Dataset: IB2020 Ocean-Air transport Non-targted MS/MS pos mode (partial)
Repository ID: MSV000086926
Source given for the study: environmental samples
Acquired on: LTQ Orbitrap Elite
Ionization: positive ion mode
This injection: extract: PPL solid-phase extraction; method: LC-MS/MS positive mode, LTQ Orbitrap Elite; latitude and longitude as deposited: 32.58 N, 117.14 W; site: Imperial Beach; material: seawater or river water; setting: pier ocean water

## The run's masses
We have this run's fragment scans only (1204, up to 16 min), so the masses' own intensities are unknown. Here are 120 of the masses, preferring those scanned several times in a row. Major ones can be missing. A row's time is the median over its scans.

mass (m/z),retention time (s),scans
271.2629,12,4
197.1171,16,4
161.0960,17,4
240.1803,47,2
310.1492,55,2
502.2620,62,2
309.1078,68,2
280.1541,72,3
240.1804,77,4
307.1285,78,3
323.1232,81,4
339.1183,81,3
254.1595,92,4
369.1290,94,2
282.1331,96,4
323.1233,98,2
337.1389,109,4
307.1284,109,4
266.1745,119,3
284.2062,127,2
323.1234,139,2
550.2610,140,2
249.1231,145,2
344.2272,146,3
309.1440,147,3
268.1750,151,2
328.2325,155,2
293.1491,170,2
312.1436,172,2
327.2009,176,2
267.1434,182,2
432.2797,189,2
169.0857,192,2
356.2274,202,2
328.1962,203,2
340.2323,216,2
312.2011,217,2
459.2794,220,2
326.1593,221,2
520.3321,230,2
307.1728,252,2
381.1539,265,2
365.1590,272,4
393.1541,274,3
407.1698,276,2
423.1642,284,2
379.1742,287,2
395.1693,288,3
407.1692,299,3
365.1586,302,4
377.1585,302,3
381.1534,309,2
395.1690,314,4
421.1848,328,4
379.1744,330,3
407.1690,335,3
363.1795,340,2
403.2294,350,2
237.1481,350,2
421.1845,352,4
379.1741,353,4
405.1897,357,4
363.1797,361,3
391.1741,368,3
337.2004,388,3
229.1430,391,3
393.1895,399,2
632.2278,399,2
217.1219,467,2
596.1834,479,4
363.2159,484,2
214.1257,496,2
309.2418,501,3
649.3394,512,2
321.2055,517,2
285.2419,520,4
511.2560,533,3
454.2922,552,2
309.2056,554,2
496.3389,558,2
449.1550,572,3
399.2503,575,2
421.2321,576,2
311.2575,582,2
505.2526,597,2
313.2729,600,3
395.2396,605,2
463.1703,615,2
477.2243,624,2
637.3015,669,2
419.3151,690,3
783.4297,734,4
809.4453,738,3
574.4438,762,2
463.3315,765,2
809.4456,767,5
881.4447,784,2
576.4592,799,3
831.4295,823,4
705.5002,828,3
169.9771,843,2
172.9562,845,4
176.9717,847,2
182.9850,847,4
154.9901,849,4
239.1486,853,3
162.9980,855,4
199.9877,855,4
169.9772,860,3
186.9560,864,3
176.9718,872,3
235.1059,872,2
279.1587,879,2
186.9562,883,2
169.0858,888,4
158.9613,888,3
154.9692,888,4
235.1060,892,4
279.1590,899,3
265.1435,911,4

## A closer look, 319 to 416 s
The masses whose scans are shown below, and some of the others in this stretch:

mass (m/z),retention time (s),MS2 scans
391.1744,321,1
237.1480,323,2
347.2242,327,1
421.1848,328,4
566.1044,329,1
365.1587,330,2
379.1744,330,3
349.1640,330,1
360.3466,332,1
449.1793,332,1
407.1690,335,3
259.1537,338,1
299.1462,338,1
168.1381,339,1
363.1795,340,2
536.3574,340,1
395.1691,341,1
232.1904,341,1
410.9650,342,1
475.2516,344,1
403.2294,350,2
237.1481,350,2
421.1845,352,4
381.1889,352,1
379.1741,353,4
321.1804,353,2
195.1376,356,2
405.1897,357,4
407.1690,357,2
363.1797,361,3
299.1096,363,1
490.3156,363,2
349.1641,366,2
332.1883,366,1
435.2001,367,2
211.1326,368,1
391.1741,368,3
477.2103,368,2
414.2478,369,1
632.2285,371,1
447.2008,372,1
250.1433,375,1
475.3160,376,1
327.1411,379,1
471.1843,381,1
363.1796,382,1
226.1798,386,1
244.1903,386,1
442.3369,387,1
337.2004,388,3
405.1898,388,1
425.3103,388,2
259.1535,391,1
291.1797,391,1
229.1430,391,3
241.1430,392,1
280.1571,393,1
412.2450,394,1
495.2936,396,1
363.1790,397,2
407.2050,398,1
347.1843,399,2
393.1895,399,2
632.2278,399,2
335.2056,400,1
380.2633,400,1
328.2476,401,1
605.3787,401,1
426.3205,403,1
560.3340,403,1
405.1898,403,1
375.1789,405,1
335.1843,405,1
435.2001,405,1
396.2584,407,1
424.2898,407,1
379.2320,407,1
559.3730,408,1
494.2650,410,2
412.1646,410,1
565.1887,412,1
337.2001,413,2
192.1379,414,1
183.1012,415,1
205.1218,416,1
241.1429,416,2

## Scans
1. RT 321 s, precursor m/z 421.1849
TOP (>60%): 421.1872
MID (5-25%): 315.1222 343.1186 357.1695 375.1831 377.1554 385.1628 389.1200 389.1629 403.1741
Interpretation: Neutral losses: 2 H2O to 385.1628. Formula: undetermined. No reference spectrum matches.

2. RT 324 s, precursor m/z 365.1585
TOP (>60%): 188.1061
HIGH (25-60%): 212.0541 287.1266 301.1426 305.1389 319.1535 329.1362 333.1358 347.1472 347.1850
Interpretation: Neutral losses: H2O to 347.1472, 2 H2O to 329.1362. Tentative formulas, best first: C16H27N2NaO4P+ 0.09. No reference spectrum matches.

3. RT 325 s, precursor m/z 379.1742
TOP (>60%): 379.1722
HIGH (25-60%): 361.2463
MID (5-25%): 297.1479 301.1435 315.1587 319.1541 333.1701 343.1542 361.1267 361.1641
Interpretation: Ion formula C20H27O7+; adduct and structure open. This scan alone may not settle the call.

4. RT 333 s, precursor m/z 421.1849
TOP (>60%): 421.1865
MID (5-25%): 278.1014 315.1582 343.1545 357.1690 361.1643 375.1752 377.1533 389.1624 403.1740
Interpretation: Neutral losses: H2O to 403.1740. Formula: undetermined. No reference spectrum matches.

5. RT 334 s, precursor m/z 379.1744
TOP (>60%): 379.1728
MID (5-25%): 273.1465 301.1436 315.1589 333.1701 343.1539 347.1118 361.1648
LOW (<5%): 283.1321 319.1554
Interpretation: Ion formula C20H27O7+; adduct and structure open. This scan alone may not settle the call.

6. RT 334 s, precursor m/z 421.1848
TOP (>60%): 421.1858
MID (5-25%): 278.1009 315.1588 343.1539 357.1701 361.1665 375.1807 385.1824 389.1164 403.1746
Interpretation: Ion formula C22H29O8+; adduct and structure open. This scan alone may not settle the call.

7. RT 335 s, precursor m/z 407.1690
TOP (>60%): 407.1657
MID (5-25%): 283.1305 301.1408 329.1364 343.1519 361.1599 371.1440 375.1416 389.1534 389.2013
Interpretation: Ion formula C21H27O8+; adduct and structure open. This scan alone may not settle the call. Confidence 0.94.
Annotated peaks: 407.1657 C21H27O8+ (precursor) | 375.1416 C20H23O7+ (CH4O lost) | 343.1519 C20H23O5+ (CH2O2 + H2O lost) | 329.1364 C19H21O5+ (C2H6O3 lost) | 301.1408 C18H21O4+ | 283.1305 C18H19O3+

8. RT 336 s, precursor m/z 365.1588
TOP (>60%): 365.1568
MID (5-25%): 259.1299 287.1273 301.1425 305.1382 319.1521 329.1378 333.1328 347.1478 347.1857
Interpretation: C19H25O7+; most likely C19H24O7 as [M+H]+. No structure assigned. Confidence 0.89.
Annotated peaks: 365.1568 C19H25O7+ (precursor) | 347.1478 C19H23O6+ (H2O lost) | 329.1378 C19H21O5+ (2 H2O lost) | 319.1521 C18H23O5+ (CH2O2 lost) | 301.1425 C18H21O4+ (CH2O2 + H2O lost) | 287.1273 C17H19O4+ (C2H6O3 lost)

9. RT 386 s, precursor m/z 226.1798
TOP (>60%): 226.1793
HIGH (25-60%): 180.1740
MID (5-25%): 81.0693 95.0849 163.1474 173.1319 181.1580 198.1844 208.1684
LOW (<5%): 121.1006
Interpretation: Ion formula C13H24NO2+; adduct and structure open. Confidence 1.00.
Annotated peaks: 226.1793 C13H24NO2+ (precursor) | 208.1684 C13H22NO+ (H2O lost) | 198.1844 C12H24NO+ (CO lost) | 181.1580 C12H21O+ (CH3NO lost) | 180.1740 C12H22N+ (CH2O2 lost) | 173.1319 C13H17+ (2 H2O + NH3 lost) | 163.1474 C12H19+ (CH5NO2 lost) | 121.1006 C9H13+ | 95.0849 C7H11+ | 81.0693 C6H9+

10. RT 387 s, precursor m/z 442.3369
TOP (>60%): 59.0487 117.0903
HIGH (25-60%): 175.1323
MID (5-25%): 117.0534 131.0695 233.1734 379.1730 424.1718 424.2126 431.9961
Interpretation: Likely PPG (7), CC(O)COC(C)COC(C)COC(C)COC(C)COC(C)COC(C)CO (C21H44O8, [M+NH4]+). Confidence 0.85. Likely class: Organooxygen compounds.
Annotated peaks: 233.1734 C12H25O4+ | 175.1323 C9H19O3+ | 131.0695 C6H11O3+ | 117.0903 C6H13O2+ | 117.0534 C5H9O3+ | 59.0487 C3H7O+
Candidates for C21H44O8 [M+NH4]+, with the chance of each: PPG (7), CC(O)COC(C)COC(C)COC(C)COC(C)COC(C)COC(C)CO (85%) | other (15%)

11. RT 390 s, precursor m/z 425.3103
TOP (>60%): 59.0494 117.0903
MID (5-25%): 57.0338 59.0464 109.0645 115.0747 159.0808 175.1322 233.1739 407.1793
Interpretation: Elutes with scan 10, and together they fit one molecule, C21H44O8, as [M+NH4]+ there and [M+H]+ here. [M+H]+ of C21H44O8; best candidate, uncertain: PPG (7), CC(O)COC(C)COC(C)COC(C)COC(C)COC(C)COC(C)CO. Confidence 0.64. Likely class: Organooxygen compounds.
Annotated peaks: 233.1739 C12H25O4+ | 175.1322 C9H19O3+ | 117.0903 C6H13O2+ | 115.0747 C6H11O2+ | 109.0645 C7H9O+ | 59.0494 C3H7O+ | 57.0338 C3H5O+
Candidates for C21H44O8 [M+H]+, with the chance of each: PPG (7), CC(O)COC(C)COC(C)COC(C)COC(C)COC(C)COC(C)CO (64%) | other (36%)

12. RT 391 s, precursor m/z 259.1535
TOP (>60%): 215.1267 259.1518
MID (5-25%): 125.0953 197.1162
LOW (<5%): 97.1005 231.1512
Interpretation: C13H23O5+; most likely C13H22O5 as [M+H]+. No structure assigned. This scan alone may not settle the call. Confidence 0.75.
Annotated peaks: 259.1518 C13H23O5+ (precursor) | 215.1267 C11H19O4+ (C2H4O lost) | 197.1162 C11H17O3+ (C2H6O2 lost) | 125.0953 C8H13O+ | 97.1005 C7H13+
Candidates, with the chance of each: 1,4,7-trioxacyclohexadecane-8,16-dione, O=C1CCCCCCCC(=O)OCCOCCO1 as [M+H]+ (44%) | 9-[2-(2-hydroxyethoxy)ethoxy]-9-oxononanoic acid, O=C(O)CCCCCCCC(=O)OCCOCCO as [M+H-H2O]+ (4%) | bis(2-hydroxyethyl) nonanedioate, O=C(CCCCCCCC(=O)OCCO)OCCO as [M+H-H2O]+ (3%) | other (49%)

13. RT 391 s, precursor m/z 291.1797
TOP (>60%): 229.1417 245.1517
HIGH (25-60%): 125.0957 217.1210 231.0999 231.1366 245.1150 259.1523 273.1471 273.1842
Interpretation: Ion formula C14H27O6+; adduct and structure open. This scan alone may not settle the call.

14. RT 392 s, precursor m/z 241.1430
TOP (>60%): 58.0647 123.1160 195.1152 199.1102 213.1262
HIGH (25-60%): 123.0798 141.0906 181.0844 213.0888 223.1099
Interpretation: Ion formula probably C13H21O4+. This scan alone may not settle the call.

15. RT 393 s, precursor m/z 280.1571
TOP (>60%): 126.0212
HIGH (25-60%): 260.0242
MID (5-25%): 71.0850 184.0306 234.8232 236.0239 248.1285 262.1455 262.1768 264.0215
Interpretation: [M+H]+ of C12H25NO4S; best candidate, uncertain: Tau-C10:0, CCCCCCCCCC(=O)NCCS(=O)(=O)O. Confidence 0.52. Likely class: Fatty Acyls.
Annotated peaks: 262.1455 C12H24NO3S+ (H2O lost) | 126.0212 C2H8NO3S+ | 71.0850 C5H11+
Candidates for C12H25NO4S [M+H]+, with the chance of each: Tau-C10:0, CCCCCCCCCC(=O)NCCS(=O)(=O)O (52%) | other (48%)

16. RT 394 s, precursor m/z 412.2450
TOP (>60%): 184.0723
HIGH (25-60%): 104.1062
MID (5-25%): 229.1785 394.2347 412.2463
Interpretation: Fragments are those of a lysophosphatidylcholine. Mass fits LPC 10:0, C18H38NO7P, as [M+H]+.
Annotated peaks: 412.2463 C18H39NO7P+ (precursor) | 394.2347 C18H37NO6P+ (H2O lost) | 229.1785 C13H25O3+ | 184.0723 C5H15NO4P+ | 104.1062 C5H14NO+

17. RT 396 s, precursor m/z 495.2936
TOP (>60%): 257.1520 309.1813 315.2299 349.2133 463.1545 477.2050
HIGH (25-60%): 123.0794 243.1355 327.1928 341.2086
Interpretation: Ion formula probably C27H43O8+. This scan alone may not settle the call. Confidence 0.75.
Annotated peaks: 349.2133 C24H29O2+ | 315.2299 C21H31O2+ | 257.1520 C17H21O2+ | 123.0794 C8H11O+

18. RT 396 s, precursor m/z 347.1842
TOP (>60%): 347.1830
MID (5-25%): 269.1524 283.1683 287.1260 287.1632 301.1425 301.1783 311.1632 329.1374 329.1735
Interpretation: Ion formula C20H27O5+; adduct and structure open. Confidence 0.99.
Annotated peaks: 347.1830 C20H27O5+ (precursor) | 329.1735 C20H25O4+ (H2O lost) | 311.1632 C20H23O3+ (2 H2O lost) | 301.1783 C19H25O3+ (CH2O2 lost) | 301.1425 C18H21O4+ (C2H6O lost) | 287.1632 C18H23O3+ (C2H4O2 lost) | 287.1260 C17H19O4+ (C3H8O lost) | 283.1683 C19H23O2+ (CH2O2 + H2O lost) | 269.1524 C18H21O2+ (C2H6O3 lost)

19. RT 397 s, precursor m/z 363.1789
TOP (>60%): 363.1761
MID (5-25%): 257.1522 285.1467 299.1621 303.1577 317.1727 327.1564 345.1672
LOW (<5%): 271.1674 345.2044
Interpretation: C20H27O6+; most likely C20H26O6 as [M+H]+. No structure assigned. Confidence 0.96.
Annotated peaks: 363.1761 C20H27O6+ (precursor) | 345.1672 C20H25O5+ (H2O lost) | 327.1564 C20H23O4+ (2 H2O lost) | 317.1727 C19H25O4+ (CH2O2 lost) | 303.1577 C18H23O4+ (C2H4O2 lost) | 299.1621 C19H23O3+ (CH2O2 + H2O lost) | 285.1467 C18H21O3+ (C2H6O3 lost) | 271.1674 C18H23O2+ (C2H4O4 lost) | 257.1522 C17H21O2+

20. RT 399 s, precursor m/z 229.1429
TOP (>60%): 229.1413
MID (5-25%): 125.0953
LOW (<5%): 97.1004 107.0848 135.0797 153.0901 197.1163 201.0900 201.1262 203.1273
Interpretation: Ion formula probably C12H21O4+. Confidence 0.65.
Annotated peaks: 229.1413 C12H21O4+ (precursor) | 203.1273 C10H19O4+ (C2H2 lost) | 197.1163 C11H17O3+ (CH4O lost) | 153.0901 C9H13O2+ (C3H8O2 lost) | 135.0797 C9H11O+ | 125.0953 C8H13O+ | 107.0848 C8H11+ | 97.1004 C7H13+

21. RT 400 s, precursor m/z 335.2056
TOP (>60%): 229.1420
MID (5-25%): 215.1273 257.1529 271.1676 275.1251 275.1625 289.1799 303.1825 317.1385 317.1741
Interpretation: Tentative formulas, best first: C16H31O7+ 0.13. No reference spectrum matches.

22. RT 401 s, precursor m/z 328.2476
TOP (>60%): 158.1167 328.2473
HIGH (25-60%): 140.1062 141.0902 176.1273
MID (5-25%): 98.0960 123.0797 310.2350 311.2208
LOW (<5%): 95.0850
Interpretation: Level 3: C18H33NO4 | [M+H]+ | CC(C)CC1NC(=O)CCCCCCCC(C)OC(=O)CC1O or isomer.
Annotated peaks: 328.2473 C18H34NO4+ (precursor) | 310.2350 C18H32NO3+ (H2O lost) | 176.1273 C8H18NO3+ | 158.1167 C8H16NO2+ | 140.1062 C8H14NO+ | 123.0797 C8H11O+

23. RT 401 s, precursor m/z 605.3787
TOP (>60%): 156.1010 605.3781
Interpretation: Ion formula probably C33H53N2O8+. Confidence 0.56.
Annotated peaks: 605.3781 C33H53N2O8+ (precursor) | 156.1010 C8H14NO2+

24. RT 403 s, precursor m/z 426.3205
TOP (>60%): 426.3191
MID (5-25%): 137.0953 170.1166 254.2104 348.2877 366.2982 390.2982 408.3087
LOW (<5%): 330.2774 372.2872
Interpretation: C24H44NO5+; most likely C24H43NO5 as [M+H]+. No structure assigned. Confidence 0.75.
Annotated peaks: 426.3191 C24H44NO5+ (precursor) | 408.3087 C24H42NO4+ (H2O lost) | 390.2982 C24H40NO3+ (2 H2O lost) | 372.2872 C24H38NO2+ (3 H2O lost) | 366.2982 C22H40NO3+ (C2H4O2 lost) | 348.2877 C22H38NO2+ (C2H6O3 lost) | 330.2774 C22H36NO+ | 254.2104 C15H28NO2+ | 170.1166 C9H16NO2+ | 137.0953 C9H13O+

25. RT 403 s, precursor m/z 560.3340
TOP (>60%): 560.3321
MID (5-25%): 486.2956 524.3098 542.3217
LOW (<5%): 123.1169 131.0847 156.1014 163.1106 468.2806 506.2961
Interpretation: Neutral losses: H2O to 542.3217, 2 H2O to 524.3098. Tentative formulas, best first: C28H51NO8P+ 0.78; C33H47NNaO5+ 0.09. If right, neutral C28H50NO8P, [M+H]+. If C28H51NO8P+: fragment formulas: 542.3217 C28H49NO7P+, 524.3098 C28H47NO6P+, 486.2956 C25H45NO6P+, 163.1106 C11H15O+, 156.1014 C8H14NO2+, 131.0847 C10H11+, 123.1169 C9H15+. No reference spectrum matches.

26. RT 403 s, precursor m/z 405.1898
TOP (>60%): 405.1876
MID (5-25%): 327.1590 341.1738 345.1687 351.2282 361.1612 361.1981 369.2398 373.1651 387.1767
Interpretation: Ion formula C22H29O7+; adduct and structure open.

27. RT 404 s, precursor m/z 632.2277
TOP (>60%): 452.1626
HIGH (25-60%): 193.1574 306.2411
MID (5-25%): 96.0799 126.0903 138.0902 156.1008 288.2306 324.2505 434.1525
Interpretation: Neutral losses: C6H12O6 to 452.1626. Small ions: 156.1008 C8H14NO2+, 126.0903 C7H12NO+, 96.0799 C6H10N+. Tentative formulas, best first: C38H34NO8+ 0.45. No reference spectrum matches.

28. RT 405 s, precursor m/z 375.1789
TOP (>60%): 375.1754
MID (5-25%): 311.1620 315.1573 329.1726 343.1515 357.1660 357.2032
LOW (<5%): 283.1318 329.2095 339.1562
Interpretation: Neutral losses: H2O to 357.1660, CH4O to 343.1515, CH2O2 to 329.1726, C2H4O2 to 315.1573. Formula: undetermined. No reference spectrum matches.

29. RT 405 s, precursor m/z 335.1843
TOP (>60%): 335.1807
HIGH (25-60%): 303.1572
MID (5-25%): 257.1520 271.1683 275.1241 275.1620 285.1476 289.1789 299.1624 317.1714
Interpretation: Neutral losses: H2O to 317.1714, CH4O to 303.1572, CH2O2 to 289.1789, CH2O2 + H2O to 271.1683. Formula: undetermined. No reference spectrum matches.

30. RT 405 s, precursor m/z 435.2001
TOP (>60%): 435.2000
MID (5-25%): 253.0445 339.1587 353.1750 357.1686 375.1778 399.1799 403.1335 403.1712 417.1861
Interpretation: Ion formula C23H31O8+; adduct and structure open.

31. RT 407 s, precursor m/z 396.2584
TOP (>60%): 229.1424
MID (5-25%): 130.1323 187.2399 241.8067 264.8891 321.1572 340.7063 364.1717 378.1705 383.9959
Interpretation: Ion formula C18H38NO8+; adduct and structure open. This scan alone may not settle the call.

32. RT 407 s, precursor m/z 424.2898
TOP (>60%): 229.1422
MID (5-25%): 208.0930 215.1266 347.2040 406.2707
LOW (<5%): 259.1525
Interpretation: Tentative formulas, best first: C20H42NO8+ 0.61. If C20H42NO8+: fragment formulas: 347.2040 C17H31O7+, 229.1422 C12H21O4+, 215.1266 C11H19O4+. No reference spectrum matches.

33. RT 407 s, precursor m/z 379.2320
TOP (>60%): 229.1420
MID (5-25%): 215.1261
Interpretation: Tentatively O=C(O)CCCCCCCCC(=O)OCCOCCOCCOCCO or a related isomer (C18H34O8, [M+H]+). Confidence 0.52.
Annotated peaks: 229.1420 C12H21O4+ | 215.1261 C11H19O4+
Candidates for C18H34O8 [M+H]+, with the chance of each: O=C(O)CCCCCCCCC(=O)OCCOCCOCCOCCO (29%) | other (71%)

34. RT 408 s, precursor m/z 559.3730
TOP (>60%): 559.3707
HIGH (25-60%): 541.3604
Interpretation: Ion formula probably C32H51N2O6+. Confidence 0.71.
Annotated peaks: 559.3707 C32H51N2O6+ (precursor) | 541.3604 C32H49N2O5+ (H2O lost)

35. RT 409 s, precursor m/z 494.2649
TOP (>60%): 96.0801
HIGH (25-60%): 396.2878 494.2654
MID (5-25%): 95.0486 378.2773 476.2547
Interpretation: Neutral losses: H3PO4 to 396.2878. Small ions: 96.0801 C6H10N+, 95.0486 C6H7O+. Formula: undetermined. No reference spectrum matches.

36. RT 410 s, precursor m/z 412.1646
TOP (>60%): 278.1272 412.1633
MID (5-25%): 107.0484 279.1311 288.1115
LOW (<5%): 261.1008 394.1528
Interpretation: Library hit: Coelenteramide; C25H21N3O3; [M+H]+; O=C(Cc1ccc(O)cc1)Nc1ncc(-c2ccc(O)cc2)nc1Cc1ccccc1. (Benzenoids / Benzene and substituted derivatives).
Annotated peaks: 412.1633 C25H22N3O3+ (precursor) | 394.1528 C25H20N3O2+ (H2O lost) | 288.1115 C18H14N3O+ | 278.1272 C17H16N3O+ (*Nc1ncc(-c2ccc(O)cc2)nc1Cc1ccccc1) | 261.1008 C17H13N2O+ (*c1ncc(-c2ccc(O)cc2)nc1Cc1ccccc1) | 107.0484 C7H7O+ hydroxybenzyl

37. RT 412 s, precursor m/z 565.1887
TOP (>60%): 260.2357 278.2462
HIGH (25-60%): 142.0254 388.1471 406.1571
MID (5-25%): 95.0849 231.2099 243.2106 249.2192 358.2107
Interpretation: Small ions: 95.0849 C7H11+. Formula: undetermined. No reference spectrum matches.

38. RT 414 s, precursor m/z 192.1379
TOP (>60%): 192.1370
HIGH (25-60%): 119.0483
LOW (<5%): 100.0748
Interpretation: Ion formula C12H18NO+; adduct and structure open. Confidence 1.00. Likely class: Benzene and substituted derivatives.
Annotated peaks: 192.1370 C12H18NO+ (precursor) | 119.0483 C8H7O+ (C4H11N lost) | 100.0748 C5H10NO+ (C7H8 lost)

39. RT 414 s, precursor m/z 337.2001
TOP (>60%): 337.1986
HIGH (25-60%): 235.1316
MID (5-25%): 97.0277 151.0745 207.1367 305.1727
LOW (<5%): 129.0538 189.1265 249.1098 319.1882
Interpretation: Ion formula C19H29O5+; adduct and structure open. Confidence 1.00.
Annotated peaks: 337.1986 C19H29O5+ (precursor) | 319.1882 C19H27O4+ (H2O lost) | 305.1727 C18H25O4+ (CH4O lost) | 249.1098 C14H17O4+ (C5H12O lost) | 235.1316 C14H19O3+ | 207.1367 C13H19O2+ | 189.1265 C13H17O+ | 151.0745 C9H11O2+ | 129.0538 C6H9O3+ | 97.0277 C5H5O2+

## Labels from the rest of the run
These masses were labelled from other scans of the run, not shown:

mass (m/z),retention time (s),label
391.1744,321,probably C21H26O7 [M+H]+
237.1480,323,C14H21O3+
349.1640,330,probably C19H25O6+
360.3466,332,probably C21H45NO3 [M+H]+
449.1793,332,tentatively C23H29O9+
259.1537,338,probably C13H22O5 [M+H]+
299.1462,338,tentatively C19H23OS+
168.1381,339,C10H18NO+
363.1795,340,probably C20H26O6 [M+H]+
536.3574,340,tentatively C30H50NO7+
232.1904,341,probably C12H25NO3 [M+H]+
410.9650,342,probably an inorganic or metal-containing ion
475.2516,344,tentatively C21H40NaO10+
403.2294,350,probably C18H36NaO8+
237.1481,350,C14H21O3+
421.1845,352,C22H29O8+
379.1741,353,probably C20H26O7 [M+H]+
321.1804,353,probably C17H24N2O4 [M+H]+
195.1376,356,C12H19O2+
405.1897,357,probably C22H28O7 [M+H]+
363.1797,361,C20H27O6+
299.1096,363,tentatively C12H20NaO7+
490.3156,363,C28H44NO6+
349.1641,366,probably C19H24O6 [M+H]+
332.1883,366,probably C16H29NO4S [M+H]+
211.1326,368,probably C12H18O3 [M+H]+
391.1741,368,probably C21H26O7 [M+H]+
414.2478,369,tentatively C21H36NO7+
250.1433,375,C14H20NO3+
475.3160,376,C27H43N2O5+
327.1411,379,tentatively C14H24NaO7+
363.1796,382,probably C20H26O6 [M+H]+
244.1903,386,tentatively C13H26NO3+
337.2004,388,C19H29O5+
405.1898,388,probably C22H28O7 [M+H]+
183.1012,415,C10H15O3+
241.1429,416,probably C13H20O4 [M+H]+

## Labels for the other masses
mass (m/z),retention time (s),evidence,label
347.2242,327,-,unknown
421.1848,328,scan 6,probably C22H29O8+
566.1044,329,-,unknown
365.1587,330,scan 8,probably C19H24O7 [M+H]+
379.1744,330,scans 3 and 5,probably C20H27O7+
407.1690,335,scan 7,probably C21H27O8+
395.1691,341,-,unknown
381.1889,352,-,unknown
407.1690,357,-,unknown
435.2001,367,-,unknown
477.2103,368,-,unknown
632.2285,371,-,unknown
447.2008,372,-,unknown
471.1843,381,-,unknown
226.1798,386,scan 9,C13H24NO2+
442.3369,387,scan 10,"likely PPG (7), C21H44O8 [M+NH4]+, usually a lab contaminant"
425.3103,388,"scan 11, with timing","probably [M+H]+ of the molecule that gives 442.3369 (likely PPG (7)), usually a lab contaminant"
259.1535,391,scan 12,probably C13H22O5 [M+H]+
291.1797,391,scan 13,probably C14H27O6+
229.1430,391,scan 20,tentatively C12H21O4+
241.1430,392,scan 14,tentatively C13H21O4+
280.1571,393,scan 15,"tentatively Tau-C10:0, C12H25NO4S [M+H]+"
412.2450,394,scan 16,"LPC 10:0, C18H38NO7P [M+H]+"
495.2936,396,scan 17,tentatively C27H43O8+
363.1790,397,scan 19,probably C20H26O6 [M+H]+
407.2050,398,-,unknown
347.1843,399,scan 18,C20H27O5+
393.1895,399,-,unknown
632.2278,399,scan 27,unknown
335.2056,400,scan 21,unknown
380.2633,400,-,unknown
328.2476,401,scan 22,"tentatively CC(C)CC1NC(=O)CCCCCCCC(C)OC(=O)CC1O or an isomer, C18H33NO4 [M+H]+"
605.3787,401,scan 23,tentatively C33H53N2O8+
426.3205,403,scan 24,probably C24H43NO5 [M+H]+
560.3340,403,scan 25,unknown
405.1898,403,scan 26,probably C22H29O7+
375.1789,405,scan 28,unknown
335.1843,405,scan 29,unknown
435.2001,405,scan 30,probably C23H31O8+
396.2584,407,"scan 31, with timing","probably [M+NH4]+ of the molecule that gives 379.2320 (tentatively O=C(O)CCCCCCCCC(=O)OCCOCCOCCOCCO or an isomer), usually a lab contaminant"
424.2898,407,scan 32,unknown
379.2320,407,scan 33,"tentatively O=C(O)CCCCCCCCC(=O)OCCOCCOCCOCCO or an isomer, C18H34O8 [M+H]+, usually a lab contaminant"
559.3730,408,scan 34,tentatively C32H51N2O6+
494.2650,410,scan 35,unknown
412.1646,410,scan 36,"putatively Coelenteramide, C25H21N3O3 [M+H]+"
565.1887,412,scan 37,unknown
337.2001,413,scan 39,C19H29O5+
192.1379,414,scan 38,C12H18NO+
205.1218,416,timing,probably [M+H-2H2O]+ of the molecule that gives 241.1429 (C13H20O4)

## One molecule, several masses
- At 387 s, 2 masses probably come from one molecule, likely PPG (7) (C21H44O8), usually a lab contaminant: 442.3369 [M+NH4]+ and 425.3103 [M+H]+.
- At 407 s, 2 masses probably come from one molecule, tentatively O=C(O)CCCCCCCCC(=O)OCCOCCOCCOCCO or an isomer (C18H34O8), usually a lab contaminant: 379.2320 [M+H]+ and 396.2584 [M+NH4]+.
- At 416 s, 2 masses probably come from one molecule, C13H20O4: 241.1429 [M+H]+ and 205.1218 [M+H-2H2O]+.